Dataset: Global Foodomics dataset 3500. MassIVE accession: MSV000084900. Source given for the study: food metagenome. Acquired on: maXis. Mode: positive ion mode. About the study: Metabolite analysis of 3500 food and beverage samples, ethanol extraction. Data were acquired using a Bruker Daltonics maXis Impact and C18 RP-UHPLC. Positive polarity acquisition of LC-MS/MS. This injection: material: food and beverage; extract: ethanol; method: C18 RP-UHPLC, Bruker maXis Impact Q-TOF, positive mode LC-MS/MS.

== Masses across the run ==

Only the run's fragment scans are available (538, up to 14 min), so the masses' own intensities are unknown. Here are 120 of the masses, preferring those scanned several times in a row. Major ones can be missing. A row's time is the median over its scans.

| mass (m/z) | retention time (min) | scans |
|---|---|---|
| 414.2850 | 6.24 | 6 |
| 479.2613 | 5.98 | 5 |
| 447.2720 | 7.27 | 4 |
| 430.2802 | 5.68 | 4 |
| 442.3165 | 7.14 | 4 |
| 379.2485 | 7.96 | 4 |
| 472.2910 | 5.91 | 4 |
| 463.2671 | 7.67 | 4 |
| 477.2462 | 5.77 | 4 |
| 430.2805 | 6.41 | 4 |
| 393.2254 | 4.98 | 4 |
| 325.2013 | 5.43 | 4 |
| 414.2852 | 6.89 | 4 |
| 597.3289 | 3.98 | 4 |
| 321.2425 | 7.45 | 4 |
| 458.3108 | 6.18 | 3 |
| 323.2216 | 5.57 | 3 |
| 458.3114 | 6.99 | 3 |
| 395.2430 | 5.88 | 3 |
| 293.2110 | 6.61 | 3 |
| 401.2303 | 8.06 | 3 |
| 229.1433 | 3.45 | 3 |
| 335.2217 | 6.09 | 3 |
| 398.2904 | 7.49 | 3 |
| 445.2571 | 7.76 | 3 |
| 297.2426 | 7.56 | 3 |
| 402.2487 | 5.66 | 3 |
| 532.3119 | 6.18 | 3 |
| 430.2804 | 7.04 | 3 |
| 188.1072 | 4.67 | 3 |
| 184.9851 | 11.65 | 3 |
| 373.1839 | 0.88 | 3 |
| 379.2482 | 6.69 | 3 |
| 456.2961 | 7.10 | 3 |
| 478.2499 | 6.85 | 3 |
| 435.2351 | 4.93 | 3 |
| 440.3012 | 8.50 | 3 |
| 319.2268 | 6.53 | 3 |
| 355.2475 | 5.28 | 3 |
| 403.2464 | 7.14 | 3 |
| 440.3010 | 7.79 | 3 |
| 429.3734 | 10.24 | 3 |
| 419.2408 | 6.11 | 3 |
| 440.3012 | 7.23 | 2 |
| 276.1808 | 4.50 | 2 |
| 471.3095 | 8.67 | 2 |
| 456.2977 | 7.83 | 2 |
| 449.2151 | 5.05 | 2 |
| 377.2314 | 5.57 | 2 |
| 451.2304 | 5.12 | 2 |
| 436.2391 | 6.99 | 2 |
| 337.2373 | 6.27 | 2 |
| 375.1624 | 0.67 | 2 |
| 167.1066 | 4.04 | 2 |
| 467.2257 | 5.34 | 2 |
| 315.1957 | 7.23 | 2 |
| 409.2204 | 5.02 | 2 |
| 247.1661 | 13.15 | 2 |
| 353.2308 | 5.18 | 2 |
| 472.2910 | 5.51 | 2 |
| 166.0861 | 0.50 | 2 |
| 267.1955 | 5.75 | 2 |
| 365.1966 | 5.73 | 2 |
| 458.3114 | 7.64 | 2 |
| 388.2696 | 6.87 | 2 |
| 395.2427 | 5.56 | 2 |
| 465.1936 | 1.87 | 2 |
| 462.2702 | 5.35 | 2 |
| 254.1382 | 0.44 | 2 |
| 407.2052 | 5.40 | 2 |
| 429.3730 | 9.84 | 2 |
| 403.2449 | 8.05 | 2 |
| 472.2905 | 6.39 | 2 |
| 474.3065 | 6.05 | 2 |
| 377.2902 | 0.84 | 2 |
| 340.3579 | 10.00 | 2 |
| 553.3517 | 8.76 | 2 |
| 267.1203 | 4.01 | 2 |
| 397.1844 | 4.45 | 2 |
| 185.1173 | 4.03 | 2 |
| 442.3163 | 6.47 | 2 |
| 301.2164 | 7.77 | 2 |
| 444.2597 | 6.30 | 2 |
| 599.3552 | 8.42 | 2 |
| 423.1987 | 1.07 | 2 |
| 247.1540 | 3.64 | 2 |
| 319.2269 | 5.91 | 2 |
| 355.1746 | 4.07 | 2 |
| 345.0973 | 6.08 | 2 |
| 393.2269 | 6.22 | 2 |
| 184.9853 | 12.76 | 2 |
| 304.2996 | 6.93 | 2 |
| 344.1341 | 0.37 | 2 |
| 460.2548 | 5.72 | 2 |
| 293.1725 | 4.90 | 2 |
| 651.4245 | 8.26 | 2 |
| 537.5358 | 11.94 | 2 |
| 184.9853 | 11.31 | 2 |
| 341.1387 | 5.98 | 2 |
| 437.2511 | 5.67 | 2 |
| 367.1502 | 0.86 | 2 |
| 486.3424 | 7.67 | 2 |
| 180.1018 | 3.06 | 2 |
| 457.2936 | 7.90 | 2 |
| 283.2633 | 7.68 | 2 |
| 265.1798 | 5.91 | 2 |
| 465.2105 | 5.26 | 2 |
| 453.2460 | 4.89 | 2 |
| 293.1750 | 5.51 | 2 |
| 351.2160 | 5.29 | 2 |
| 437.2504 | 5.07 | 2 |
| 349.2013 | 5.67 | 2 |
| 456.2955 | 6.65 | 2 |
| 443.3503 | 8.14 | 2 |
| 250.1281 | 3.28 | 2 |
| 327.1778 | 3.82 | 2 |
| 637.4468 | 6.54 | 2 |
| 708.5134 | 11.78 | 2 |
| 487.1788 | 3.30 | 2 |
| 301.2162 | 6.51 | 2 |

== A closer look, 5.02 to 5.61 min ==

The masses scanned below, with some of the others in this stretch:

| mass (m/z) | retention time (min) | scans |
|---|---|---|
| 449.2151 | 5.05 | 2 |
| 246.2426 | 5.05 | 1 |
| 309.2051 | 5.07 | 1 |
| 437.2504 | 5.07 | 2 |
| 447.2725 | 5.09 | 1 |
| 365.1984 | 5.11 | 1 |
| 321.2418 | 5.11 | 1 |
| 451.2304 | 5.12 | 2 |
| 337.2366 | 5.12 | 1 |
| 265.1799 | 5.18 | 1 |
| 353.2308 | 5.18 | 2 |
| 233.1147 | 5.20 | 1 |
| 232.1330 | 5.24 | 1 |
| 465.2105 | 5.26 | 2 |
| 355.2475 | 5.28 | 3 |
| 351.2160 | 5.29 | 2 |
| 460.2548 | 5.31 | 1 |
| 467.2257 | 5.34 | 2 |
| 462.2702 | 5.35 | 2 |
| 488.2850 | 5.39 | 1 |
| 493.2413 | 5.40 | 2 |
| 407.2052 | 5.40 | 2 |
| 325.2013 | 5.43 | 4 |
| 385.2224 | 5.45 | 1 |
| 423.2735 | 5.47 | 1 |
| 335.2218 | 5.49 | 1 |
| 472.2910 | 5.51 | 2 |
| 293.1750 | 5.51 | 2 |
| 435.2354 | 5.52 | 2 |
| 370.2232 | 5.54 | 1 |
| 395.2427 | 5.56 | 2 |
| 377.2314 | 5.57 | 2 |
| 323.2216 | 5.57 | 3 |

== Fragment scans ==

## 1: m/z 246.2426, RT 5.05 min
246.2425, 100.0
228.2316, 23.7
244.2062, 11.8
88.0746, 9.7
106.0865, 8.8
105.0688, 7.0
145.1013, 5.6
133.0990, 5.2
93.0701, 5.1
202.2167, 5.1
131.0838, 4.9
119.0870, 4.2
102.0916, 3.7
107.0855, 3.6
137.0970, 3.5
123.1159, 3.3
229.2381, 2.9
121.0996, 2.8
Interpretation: Best ion formula, uncertain: C14H32NO2+.

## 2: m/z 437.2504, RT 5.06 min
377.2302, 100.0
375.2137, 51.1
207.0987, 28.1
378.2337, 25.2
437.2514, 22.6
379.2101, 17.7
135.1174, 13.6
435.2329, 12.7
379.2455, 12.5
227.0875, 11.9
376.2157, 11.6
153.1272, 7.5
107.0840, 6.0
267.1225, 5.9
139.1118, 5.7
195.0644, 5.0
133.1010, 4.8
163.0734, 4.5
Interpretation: Likely formula C22H38O7 ([M+Na]+, ion C22H38NaO7+).
Peak assignments: m/z 139.1118 C9H15O+ | m/z 163.0734 C8H12NaO2+ | m/z 195.0644 C10H11O4+ | m/z 207.0987 C10H16NaO3+ | m/z 227.0875 C9H16NaO5+ | m/z 267.1225 C14H19O5+ | m/z 375.2137 C20H32NaO5+ (C2H6O2 lost) | m/z 377.2302 C20H34NaO5+ (C2H4O2 lost) | m/z 437.2514 precursor

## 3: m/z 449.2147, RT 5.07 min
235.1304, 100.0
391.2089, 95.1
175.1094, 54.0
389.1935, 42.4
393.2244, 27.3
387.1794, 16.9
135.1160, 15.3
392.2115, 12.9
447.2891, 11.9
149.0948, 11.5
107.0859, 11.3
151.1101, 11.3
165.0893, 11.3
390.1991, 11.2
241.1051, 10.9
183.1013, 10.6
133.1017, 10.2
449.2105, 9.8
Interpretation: Likely formula C22H34O8 ([M+Na]+, ion C22H34NaO8+).
Peak assignments: m/z 107.0859 C8H11+ | m/z 165.0893 C8H14NaO2+ | m/z 175.1094 C10H16NaO+ | m/z 183.1013 C10H15O3+ | m/z 235.1304 C12H20NaO3+ | m/z 241.1051 C10H18NaO5+ | m/z 389.1935 C20H30NaO6+ (C2H4O2 lost) | m/z 449.2105 precursor

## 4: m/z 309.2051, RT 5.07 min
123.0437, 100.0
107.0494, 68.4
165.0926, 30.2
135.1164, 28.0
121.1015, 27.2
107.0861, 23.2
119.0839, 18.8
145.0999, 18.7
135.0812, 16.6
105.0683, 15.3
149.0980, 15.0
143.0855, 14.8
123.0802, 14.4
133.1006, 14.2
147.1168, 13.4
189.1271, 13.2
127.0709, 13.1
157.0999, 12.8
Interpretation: Best ion formula, uncertain: C18H29O4+.
Peak assignments: m/z 107.0494 C7H7O+ | m/z 107.0861 C8H11+ | m/z 123.0437 C7H7O2+ | m/z 135.0812 C9H11O+ | m/z 143.0855 C11H11+ | m/z 147.1168 C11H15+ | m/z 189.1271 C13H17O+

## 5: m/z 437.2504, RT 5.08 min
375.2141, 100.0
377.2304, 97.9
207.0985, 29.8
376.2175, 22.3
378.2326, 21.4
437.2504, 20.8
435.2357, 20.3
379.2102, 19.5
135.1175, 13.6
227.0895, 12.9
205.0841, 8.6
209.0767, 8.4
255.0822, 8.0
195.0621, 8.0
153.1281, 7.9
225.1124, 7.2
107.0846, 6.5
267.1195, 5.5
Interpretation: Likely formula C22H38O7 ([M+Na]+, ion C22H38NaO7+).
Peak assignments: m/z 107.0846 C8H11+ | m/z 195.0621 C8H12NaO4+ | m/z 205.0841 C10H14NaO3+ | m/z 207.0985 C10H16NaO3+ | m/z 225.1124 C12H17O4+ | m/z 227.0895 C9H16NaO5+ | m/z 255.0822 C10H16NaO6+ | m/z 267.1195 C12H20NaO5+ | m/z 377.2304 C20H34NaO5+ (C2H4O2 lost) | m/z 437.2504 precursor

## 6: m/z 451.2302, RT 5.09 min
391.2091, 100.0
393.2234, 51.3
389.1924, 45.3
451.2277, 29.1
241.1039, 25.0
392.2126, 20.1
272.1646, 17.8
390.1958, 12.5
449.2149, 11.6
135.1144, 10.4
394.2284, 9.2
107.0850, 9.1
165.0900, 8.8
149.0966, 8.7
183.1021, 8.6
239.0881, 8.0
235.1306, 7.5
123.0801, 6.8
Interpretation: Likely formula C22H36O8 ([M+Na]+, ion C22H36NaO8+).
Peak assignments: m/z 107.0850 C8H11+ | m/z 165.0900 C10H13O2+ | m/z 183.1021 C10H15O3+ | m/z 235.1306 C12H20NaO3+ | m/z 239.0881 C10H16NaO5+ | m/z 241.1039 C10H18NaO5+ | m/z 389.1924 C20H30NaO6+ (C2H6O2 lost) | m/z 391.2091 C20H32NaO6+ (C2H4O2 lost) | m/z 393.2234 C20H34NaO6+ (C2H2O2 lost) | m/z 451.2277 precursor

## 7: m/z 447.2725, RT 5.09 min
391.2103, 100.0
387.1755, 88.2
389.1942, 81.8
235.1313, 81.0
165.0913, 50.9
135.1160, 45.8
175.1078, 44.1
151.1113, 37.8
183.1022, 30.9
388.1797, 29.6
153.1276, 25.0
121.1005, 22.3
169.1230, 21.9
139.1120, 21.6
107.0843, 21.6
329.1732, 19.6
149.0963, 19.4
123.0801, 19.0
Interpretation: Ion formula C24H40NaO6+; adduct and structure open. This scan alone may not settle the call.
Peak assignments: m/z 139.1120 C9H15O+ | m/z 165.0913 C10H13O2+ | m/z 169.1230 C10H17O2+ | m/z 183.1022 C10H15O3+ | m/z 329.1732 C18H26NaO4+ | m/z 389.1942 C20H30NaO6+ (C4H10 lost) | m/z 391.2103 C20H32NaO6+ (C4H8 lost)

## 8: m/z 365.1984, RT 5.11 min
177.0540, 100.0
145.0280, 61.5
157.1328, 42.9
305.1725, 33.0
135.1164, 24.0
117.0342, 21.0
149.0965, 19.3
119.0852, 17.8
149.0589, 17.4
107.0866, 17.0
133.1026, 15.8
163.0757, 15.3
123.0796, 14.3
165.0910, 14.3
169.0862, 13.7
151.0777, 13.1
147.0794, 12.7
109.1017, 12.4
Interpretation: By mass alone: 119.0852 C9H11+, 109.1017 C8H13+.

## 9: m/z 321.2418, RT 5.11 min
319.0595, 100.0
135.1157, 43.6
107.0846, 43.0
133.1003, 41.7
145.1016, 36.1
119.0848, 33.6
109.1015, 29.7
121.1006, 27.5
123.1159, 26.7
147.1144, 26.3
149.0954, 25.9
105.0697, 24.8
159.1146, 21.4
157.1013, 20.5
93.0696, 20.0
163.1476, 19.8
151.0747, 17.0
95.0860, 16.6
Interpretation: Ion formula C20H33O3+; adduct and structure open.
Peak assignments: m/z 93.0696 C7H9+ | m/z 95.0860 C7H11+ | m/z 105.0697 C8H9+ | m/z 107.0846 C8H11+ | m/z 109.1015 C8H13+ | m/z 119.0848 C9H11+ | m/z 145.1016 C11H13+ | m/z 151.0747 C9H11O2+ | m/z 157.1013 C12H13+ | m/z 163.1476 C12H19+

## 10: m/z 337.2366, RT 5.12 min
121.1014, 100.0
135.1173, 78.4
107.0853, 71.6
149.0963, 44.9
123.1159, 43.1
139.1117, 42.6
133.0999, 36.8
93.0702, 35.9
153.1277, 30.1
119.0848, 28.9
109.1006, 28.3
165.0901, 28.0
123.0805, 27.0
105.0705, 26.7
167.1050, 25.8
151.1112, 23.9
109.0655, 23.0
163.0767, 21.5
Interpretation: Likely formula C20H32O4 ([M+H]+, ion C20H33O4+).
Peak assignments: m/z 93.0702 C7H9+ | m/z 105.0705 C8H9+ | m/z 107.0853 C8H11+ | m/z 109.0655 C7H9O+ | m/z 109.1006 C8H13+ | m/z 119.0848 C9H11+ | m/z 139.1117 C9H15O+ | m/z 165.0901 C10H13O2+

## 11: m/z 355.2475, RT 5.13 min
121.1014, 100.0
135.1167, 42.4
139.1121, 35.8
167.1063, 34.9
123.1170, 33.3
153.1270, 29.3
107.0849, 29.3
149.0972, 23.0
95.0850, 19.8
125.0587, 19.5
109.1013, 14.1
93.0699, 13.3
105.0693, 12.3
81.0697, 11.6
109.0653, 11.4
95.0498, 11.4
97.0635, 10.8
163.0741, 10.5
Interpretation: Likely formula C20H34O5 ([M+H]+, ion C20H35O5+).
Peak assignments: m/z 81.0697 C6H9+ | m/z 93.0699 C7H9+ | m/z 95.0498 C6H7O+ | m/z 95.0850 C7H11+ | m/z 105.0693 C8H9+ | m/z 107.0849 C8H11+ | m/z 109.0653 C7H9O+ | m/z 109.1013 C8H13+ | m/z 125.0587 C7H9O2+ | m/z 139.1121 C9H15O+ | m/z 167.1063 C10H15O2+

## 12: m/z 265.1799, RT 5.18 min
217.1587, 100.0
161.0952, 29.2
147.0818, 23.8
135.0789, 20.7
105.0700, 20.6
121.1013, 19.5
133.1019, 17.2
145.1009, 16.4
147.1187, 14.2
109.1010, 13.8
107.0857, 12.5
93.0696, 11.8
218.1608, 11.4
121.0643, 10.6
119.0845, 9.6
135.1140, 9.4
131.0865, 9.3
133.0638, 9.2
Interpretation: Ion formula C16H25O3+; adduct and structure open.
Peak assignments: m/z 93.0696 C7H9+ | m/z 105.0700 C8H9+ | m/z 107.0857 C8H11+ | m/z 109.1010 C8H13+ | m/z 119.0845 C9H11+ | m/z 121.0643 C8H9O+ | m/z 133.0638 C9H9O+ | m/z 145.1009 C11H13+ | m/z 161.0952 C11H13O+ | m/z 217.1587 C15H21O+ (CH4O2 lost)
Ranked candidates for C16H24O3 [M+H]+: Quadrangolin A, C=C(C(=O)OC)C1CCC2(C)CCCC(=C)C2C1O: 0.04 | C=CC1OCC2(COC(C)=O)C(C)C=C(C)C1C2C: 0.04 | CC12CCC(O)C(C)(CO)C1CCC1CC(=O)C=C12: 0.03 | something else: 0.89

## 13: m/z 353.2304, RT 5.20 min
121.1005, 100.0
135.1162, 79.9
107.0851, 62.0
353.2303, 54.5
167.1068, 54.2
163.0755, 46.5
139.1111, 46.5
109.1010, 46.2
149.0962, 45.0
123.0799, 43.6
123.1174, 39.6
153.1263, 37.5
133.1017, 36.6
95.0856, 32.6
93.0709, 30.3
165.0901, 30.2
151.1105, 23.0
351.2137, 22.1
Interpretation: Best ion formula, uncertain: C20H33O5+.
Peak assignments: m/z 95.0856 C7H11+ | m/z 107.0851 C8H11+ | m/z 109.1010 C8H13+ | m/z 139.1111 C9H15O+ | m/z 163.0755 C10H11O2+ | m/z 165.0901 C10H13O2+ | m/z 167.1068 C10H15O2+ | m/z 353.2303 precursor

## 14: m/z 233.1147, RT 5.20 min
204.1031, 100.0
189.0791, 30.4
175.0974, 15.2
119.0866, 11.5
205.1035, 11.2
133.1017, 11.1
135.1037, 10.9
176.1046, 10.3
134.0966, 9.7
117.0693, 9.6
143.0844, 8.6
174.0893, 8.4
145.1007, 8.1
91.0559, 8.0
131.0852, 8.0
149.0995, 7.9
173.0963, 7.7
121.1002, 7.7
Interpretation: Best ion formula, uncertain: C12H18NaO3+. The call may need more than this one scan. Much of the strong signal is not assigned to this ion.

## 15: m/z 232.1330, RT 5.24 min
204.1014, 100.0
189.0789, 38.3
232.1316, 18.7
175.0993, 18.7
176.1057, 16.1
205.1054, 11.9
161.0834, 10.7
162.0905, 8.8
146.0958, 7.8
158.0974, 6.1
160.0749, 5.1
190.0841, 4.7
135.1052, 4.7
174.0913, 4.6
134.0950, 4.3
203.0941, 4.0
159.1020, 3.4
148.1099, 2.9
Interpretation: Likely formula C14H17NO2 ([M+H]+, ion C14H18NO2+).
Peak assignments: m/z 146.0958 C10H12N+ (C4H6O2 lost) | m/z 160.0749 C10H10NO+ (C4H8O lost) | m/z 161.0834 C10H11NO+• | m/z 162.0905 C10H12NO+ (C4H6O lost) | m/z 174.0913 C11H12NO+ (C3H6O lost) | m/z 175.0993 C11H13NO+• | m/z 176.1057 C11H14NO+ (C3H4O lost) | m/z 189.0789 C11H11NO2+• | m/z 204.1014 C12H14NO2+ (C2H4 lost) | m/z 232.1316 precursor
Ranked candidates for C14H17NO2 [M+H]+: 6-ethoxy-2,2,4-trimethylquinolin-8-one, CCOC1=CC(=O)C2=NC(C)(C)C=C(C)C2=C1: 0.17 | something else: 0.83

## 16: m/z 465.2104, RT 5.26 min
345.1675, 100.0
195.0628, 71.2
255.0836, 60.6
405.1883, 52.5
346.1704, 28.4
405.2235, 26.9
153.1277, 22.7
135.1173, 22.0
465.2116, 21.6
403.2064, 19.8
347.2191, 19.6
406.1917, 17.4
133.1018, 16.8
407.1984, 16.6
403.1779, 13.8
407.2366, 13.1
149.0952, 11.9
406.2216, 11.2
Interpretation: Likely formula C22H34O9 ([M+Na]+, ion C22H34NaO9+). Another ion of the same compound would help confirm this.
Peak assignments: m/z 195.0628 C8H12NaO4+ | m/z 255.0836 C10H16NaO6+ | m/z 403.2064 C21H32NaO6+ (CH2O3 lost) | m/z 405.1883 C20H30NaO7+ (C2H4O2 lost) | m/z 465.2116 precursor

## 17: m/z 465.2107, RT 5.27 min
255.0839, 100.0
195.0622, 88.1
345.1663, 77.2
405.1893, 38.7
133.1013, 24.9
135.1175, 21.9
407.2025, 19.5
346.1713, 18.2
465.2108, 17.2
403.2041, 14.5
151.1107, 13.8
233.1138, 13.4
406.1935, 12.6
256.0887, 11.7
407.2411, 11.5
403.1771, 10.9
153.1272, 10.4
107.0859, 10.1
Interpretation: Likely formula C22H34O9 ([M+Na]+, ion C22H34NaO9+). Another ion of the same compound would help confirm this.
Peak assignments: m/z 107.0859 C8H11+ | m/z 195.0622 C8H12NaO4+ | m/z 233.1138 C12H18NaO3+ | m/z 255.0839 C10H16NaO6+ | m/z 345.1663 C18H26NaO5+ | m/z 407.2025 C20H32NaO7+ (C2H2O2 lost) | m/z 465.2108 precursor

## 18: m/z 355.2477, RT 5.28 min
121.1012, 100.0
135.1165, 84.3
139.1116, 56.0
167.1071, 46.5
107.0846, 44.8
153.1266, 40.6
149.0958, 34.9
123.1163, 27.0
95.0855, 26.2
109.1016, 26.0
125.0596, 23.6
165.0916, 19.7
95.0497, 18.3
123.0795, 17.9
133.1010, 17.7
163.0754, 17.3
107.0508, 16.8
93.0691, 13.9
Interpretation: Likely formula C20H34O5 ([M+H]+, ion C20H35O5+).
Peak assignments: m/z 93.0691 C7H9+ | m/z 95.0497 C6H7O+ | m/z 95.0855 C7H11+ | m/z 107.0846 C8H11+ | m/z 109.1016 C8H13+ | m/z 125.0596 C7H9O2+ | m/z 139.1116 C9H15O+ | m/z 163.0754 C10H11O2+ | m/z 165.0916 C10H13O2+ | m/z 167.1071 C10H15O2+

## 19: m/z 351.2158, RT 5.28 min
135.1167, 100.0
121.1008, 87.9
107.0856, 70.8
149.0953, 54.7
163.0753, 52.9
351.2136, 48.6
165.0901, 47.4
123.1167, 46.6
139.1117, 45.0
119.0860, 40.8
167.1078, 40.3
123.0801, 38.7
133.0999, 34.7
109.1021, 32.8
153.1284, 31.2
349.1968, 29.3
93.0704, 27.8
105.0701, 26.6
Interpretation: Likely formula C20H30O5 ([M+H]+, ion C20H31O5+).
Peak assignments: m/z 93.0704 C7H9+ | m/z 105.0701 C8H9+ | m/z 107.0856 C8H11+ | m/z 119.0860 C9H11+ | m/z 139.1117 C9H15O+ | m/z 163.0753 C10H11O2+ | m/z 165.0901 C10H13O2+ | m/z 351.2136 precursor

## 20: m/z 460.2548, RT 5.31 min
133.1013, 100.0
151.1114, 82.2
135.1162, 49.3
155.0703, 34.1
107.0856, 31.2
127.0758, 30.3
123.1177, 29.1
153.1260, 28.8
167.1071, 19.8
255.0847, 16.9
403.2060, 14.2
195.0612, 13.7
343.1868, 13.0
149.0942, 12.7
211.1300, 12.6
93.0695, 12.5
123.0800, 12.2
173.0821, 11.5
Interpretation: Appears at about the same time as scan 16, and together they fit one molecule, C22H34O9, as [M+Na]+ there and [M+NH4]+ here. So this ion is probably C22H38NO9+.
Peak assignments: m/z 93.0695 C7H9+ | m/z 107.0856 C8H11+ | m/z 127.0758 C7H11O2+ | m/z 155.0703 C8H11O3+ | m/z 167.1071 C10H15O2+ | m/z 255.0847 C12H15O6+

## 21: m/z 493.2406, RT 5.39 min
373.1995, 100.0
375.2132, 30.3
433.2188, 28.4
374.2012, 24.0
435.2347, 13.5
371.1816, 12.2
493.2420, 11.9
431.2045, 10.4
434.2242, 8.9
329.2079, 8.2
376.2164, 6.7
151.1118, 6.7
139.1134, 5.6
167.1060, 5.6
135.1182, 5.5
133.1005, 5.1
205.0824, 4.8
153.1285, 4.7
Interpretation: Likely formula C24H38O9 ([M+Na]+, ion C24H38NaO9+).
Peak assignments: m/z 167.1060 C10H15O2+ | m/z 205.0824 C10H14NaO3+ | m/z 329.2079 C19H30NaO3+ | m/z 371.1816 C20H28NaO5+ | m/z 375.2132 C20H32NaO5+ | m/z 433.2188 C22H34NaO7+ (C2H4O2 lost) | m/z 493.2420 precursor

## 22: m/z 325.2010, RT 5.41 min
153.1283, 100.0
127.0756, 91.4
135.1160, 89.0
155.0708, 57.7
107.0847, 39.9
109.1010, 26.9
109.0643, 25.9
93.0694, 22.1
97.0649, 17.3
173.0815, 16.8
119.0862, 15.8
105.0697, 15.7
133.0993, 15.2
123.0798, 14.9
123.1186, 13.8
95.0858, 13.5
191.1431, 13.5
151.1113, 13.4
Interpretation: Likely formula C18H28O5 ([M+H]+, ion C18H29O5+).
Peak assignments: m/z 93.0694 C7H9+ | m/z 95.0858 C7H11+ | m/z 97.0649 C6H9O+ | m/z 105.0697 C8H9+ | m/z 107.0847 C8H11+ | m/z 109.0643 C7H9O+ | m/z 109.1010 C8H13+ | m/z 119.0862 C9H11+ | m/z 127.0756 C7H11O2+ | m/z 155.0708 C8H11O3+ | m/z 173.0815 C8H13O4+ | m/z 191.1431 C13H19O+

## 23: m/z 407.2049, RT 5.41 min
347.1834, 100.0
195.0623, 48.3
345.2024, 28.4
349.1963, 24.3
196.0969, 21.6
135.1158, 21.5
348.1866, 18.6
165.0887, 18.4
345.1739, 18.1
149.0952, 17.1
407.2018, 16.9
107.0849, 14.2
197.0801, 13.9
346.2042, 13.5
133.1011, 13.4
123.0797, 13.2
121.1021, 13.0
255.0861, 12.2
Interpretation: Likely formula C20H32O7 ([M+Na]+, ion C20H32NaO7+).
Peak assignments: m/z 107.0849 C8H11+ | m/z 165.0887 C8H14NaO2+ | m/z 195.0623 C8H12NaO4+ | m/z 197.0801 C10H13O4+ | m/z 255.0861 C12H15O6+ | m/z 345.2024 C19H30NaO4+ (CH2O3 lost) | m/z 347.1834 C18H28NaO5+ (C2H4O2 lost) | m/z 349.1963 C18H30NaO5+ (C2H2O2 lost)
Ranked candidates for C20H32O7 [M+Na]+: CCC1CC(C)C(=O)C=CC=CC(O)C(C)OC(=O)CC(O)C(OC)C1O: 0.20 | CCC1C(O)C(C)C(=O)C=CC=CCC(C)OC(=O)CC(O)C(OC)C1O: 0.13 | something else: 0.67

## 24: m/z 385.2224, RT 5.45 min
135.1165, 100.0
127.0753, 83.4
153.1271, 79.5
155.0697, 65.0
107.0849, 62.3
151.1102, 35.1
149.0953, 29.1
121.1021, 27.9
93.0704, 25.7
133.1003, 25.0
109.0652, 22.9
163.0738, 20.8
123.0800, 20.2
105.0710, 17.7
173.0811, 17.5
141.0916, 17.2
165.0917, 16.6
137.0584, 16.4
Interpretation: Appears at about the same time as scan 23, and together they fit one molecule, C20H32O7, as [M+Na]+ there and [M+H]+ here. The ion is then C20H33O7+.
Peak assignments: m/z 93.0704 C7H9+ | m/z 107.0849 C8H11+ | m/z 109.0652 C7H9O+ | m/z 127.0753 C7H11O2+ | m/z 141.0916 C8H13O2+ | m/z 155.0697 C8H11O3+ | m/z 165.0917 C10H13O2+ | m/z 173.0811 C8H13O4+

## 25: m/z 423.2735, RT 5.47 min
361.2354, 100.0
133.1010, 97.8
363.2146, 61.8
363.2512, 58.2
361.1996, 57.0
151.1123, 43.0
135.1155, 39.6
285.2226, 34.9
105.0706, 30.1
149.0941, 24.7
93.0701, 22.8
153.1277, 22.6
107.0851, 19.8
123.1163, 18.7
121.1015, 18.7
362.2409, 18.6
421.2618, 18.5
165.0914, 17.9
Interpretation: Best ion formula, uncertain: C24H39O6+.
Peak assignments: m/z 93.0701 C7H9+ | m/z 105.0706 C8H9+ | m/z 107.0851 C8H11+ | m/z 165.0914 C10H13O2+ | m/z 285.2226 C20H29O+ | m/z 361.1996 C21H29O5+ | m/z 361.2354 C22H33O4+ (C2H6O2 lost) | m/z 363.2146 C21H31O5+ (C3H8O lost) | m/z 363.2512 C22H35O4+ (C2H4O2 lost)

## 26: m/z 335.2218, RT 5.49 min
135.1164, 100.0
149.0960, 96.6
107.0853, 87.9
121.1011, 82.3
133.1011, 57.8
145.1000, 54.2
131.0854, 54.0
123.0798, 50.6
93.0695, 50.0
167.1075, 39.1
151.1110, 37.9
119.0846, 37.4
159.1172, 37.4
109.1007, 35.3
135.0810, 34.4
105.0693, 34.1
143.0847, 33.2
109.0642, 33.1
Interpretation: Ion formula C20H31O4+; adduct and structure open.
Peak assignments: m/z 93.0695 C7H9+ | m/z 105.0693 C8H9+ | m/z 107.0853 C8H11+ | m/z 109.0642 C7H9O+ | m/z 109.1007 C8H13+ | m/z 119.0846 C9H11+ | m/z 131.0854 C10H11+ | m/z 135.0810 C9H11O+ | m/z 143.0847 C11H11+ | m/z 145.1000 C11H13+ | m/z 159.1172 C12H15+

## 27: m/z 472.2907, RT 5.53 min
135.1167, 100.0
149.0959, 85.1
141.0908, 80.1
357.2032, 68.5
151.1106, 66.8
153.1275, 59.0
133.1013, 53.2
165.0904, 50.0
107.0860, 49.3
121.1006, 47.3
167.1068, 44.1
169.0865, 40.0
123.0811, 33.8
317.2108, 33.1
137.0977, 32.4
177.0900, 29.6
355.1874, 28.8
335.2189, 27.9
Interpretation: Likely formula C24H38O8 ([M+NH4]+, ion C24H42NO8+).
Peak assignments: m/z 107.0860 C8H11+ | m/z 141.0908 C8H13O2+ | m/z 165.0904 C10H13O2+ | m/z 167.1068 C10H15O2+ | m/z 169.0865 C9H13O3+ | m/z 177.0900 C11H13O2+

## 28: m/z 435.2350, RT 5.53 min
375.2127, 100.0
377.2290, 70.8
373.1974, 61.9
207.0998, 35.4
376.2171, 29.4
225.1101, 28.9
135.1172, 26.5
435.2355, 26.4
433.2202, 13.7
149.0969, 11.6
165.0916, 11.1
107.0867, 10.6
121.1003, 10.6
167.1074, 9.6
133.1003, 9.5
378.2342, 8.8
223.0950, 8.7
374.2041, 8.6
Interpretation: Likely formula C22H36O7 ([M+Na]+, ion C22H36NaO7+).
Peak assignments: m/z 165.0916 C10H13O2+ | m/z 167.1074 C10H15O2+ | m/z 207.0998 C10H16NaO3+ | m/z 225.1101 C10H18NaO4+ | m/z 373.1974 C20H30NaO5+ (C2H6O2 lost) | m/z 375.2127 C20H32NaO5+ (C2H4O2 lost) | m/z 377.2290 C20H34NaO5+ (C2H2O2 lost) | m/z 435.2355 precursor

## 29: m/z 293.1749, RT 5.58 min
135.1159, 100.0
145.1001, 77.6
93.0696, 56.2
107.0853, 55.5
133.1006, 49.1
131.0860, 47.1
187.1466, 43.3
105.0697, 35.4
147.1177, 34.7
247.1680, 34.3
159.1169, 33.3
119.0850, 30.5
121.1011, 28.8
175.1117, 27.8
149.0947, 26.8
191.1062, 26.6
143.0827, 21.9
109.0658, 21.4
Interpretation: Likely formula C17H24O4 ([M+H]+, ion C17H25O4+).
Peak assignments: m/z 93.0696 C7H9+ | m/z 105.0697 C8H9+ | m/z 107.0853 C8H11+ | m/z 119.0850 C9H11+ | m/z 131.0860 C10H11+ | m/z 145.1001 C11H13+ | m/z 159.1169 C12H15+ | m/z 175.1117 C12H15O+ | m/z 191.1062 C12H15O2+ | m/z 247.1680 C16H23O2+ (CH2O2 lost)

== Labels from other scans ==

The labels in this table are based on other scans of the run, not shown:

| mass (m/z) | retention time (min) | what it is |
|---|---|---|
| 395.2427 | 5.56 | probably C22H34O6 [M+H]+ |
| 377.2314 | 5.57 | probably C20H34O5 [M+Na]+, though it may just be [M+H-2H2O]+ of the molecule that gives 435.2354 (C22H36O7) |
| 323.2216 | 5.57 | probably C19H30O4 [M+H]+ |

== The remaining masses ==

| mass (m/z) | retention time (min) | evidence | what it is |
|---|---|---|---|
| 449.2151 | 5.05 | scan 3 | probably C22H34O8 [M+Na]+ |
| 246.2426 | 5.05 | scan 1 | tentatively C14H32NO2+ |
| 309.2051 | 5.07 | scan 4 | tentatively C18H29O4+ |
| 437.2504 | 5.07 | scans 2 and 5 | probably C22H38O7 [M+Na]+ |
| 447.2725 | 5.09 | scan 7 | probably C24H40NaO6+ |
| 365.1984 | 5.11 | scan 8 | unknown |
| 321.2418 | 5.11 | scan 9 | C20H33O3+ |
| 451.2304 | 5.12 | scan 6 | probably C22H36O8 [M+Na]+ |
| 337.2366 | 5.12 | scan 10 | probably C20H32O4 [M+H]+ |
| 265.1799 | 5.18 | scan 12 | C16H25O3+ |
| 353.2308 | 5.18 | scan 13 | tentatively C20H33O5+ |
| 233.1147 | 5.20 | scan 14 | tentatively C12H18NaO3+ (the spectrum may be mixed) |
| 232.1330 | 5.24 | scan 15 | probably C14H17NO2 [M+H]+ |
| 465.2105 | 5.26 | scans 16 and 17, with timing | probably [M+Na]+ of the molecule that gives 460.2548 (C22H34O9) |
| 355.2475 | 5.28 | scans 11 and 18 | probably C20H34O5 [M+H]+ |
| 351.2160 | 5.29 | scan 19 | probably C20H30O5 [M+H]+ |
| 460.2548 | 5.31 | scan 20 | probably C22H34O9 [M+NH4]+ |
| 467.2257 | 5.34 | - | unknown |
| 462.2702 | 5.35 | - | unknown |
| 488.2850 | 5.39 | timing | probably [M+NH4]+ of the molecule that gives 493.2413 (C24H38O9) |
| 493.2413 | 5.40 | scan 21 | probably C24H38O9 [M+Na]+ |
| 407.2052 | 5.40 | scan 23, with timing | probably [M+Na]+ of the molecule that gives 385.2224 (C20H32O7) |
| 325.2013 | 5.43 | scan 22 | probably C18H28O5 [M+H]+ |
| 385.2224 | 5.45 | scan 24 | probably C20H32O7 [M+H]+ |
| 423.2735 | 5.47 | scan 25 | tentatively C24H39O6+ |
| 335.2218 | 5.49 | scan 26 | C20H31O4+ |
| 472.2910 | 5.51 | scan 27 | probably C24H38O8 [M+NH4]+ |
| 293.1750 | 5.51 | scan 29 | probably C17H24O4 [M+H]+ |
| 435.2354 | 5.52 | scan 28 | probably C22H36O7 [M+Na]+ |
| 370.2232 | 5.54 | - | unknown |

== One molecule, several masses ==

- At 5.31 min, 2 masses probably come from one molecule, C22H34O9: 460.2548 [M+NH4]+ and 465.2105 [M+Na]+.
- At 5.40 min, 2 masses probably come from one molecule, C24H38O9: 493.2413 [M+Na]+ and 488.2850 [M+NH4]+.
- At 5.45 min, 2 masses probably come from one molecule, C20H32O7: 385.2224 [M+H]+ and 407.2052 [M+Na]+.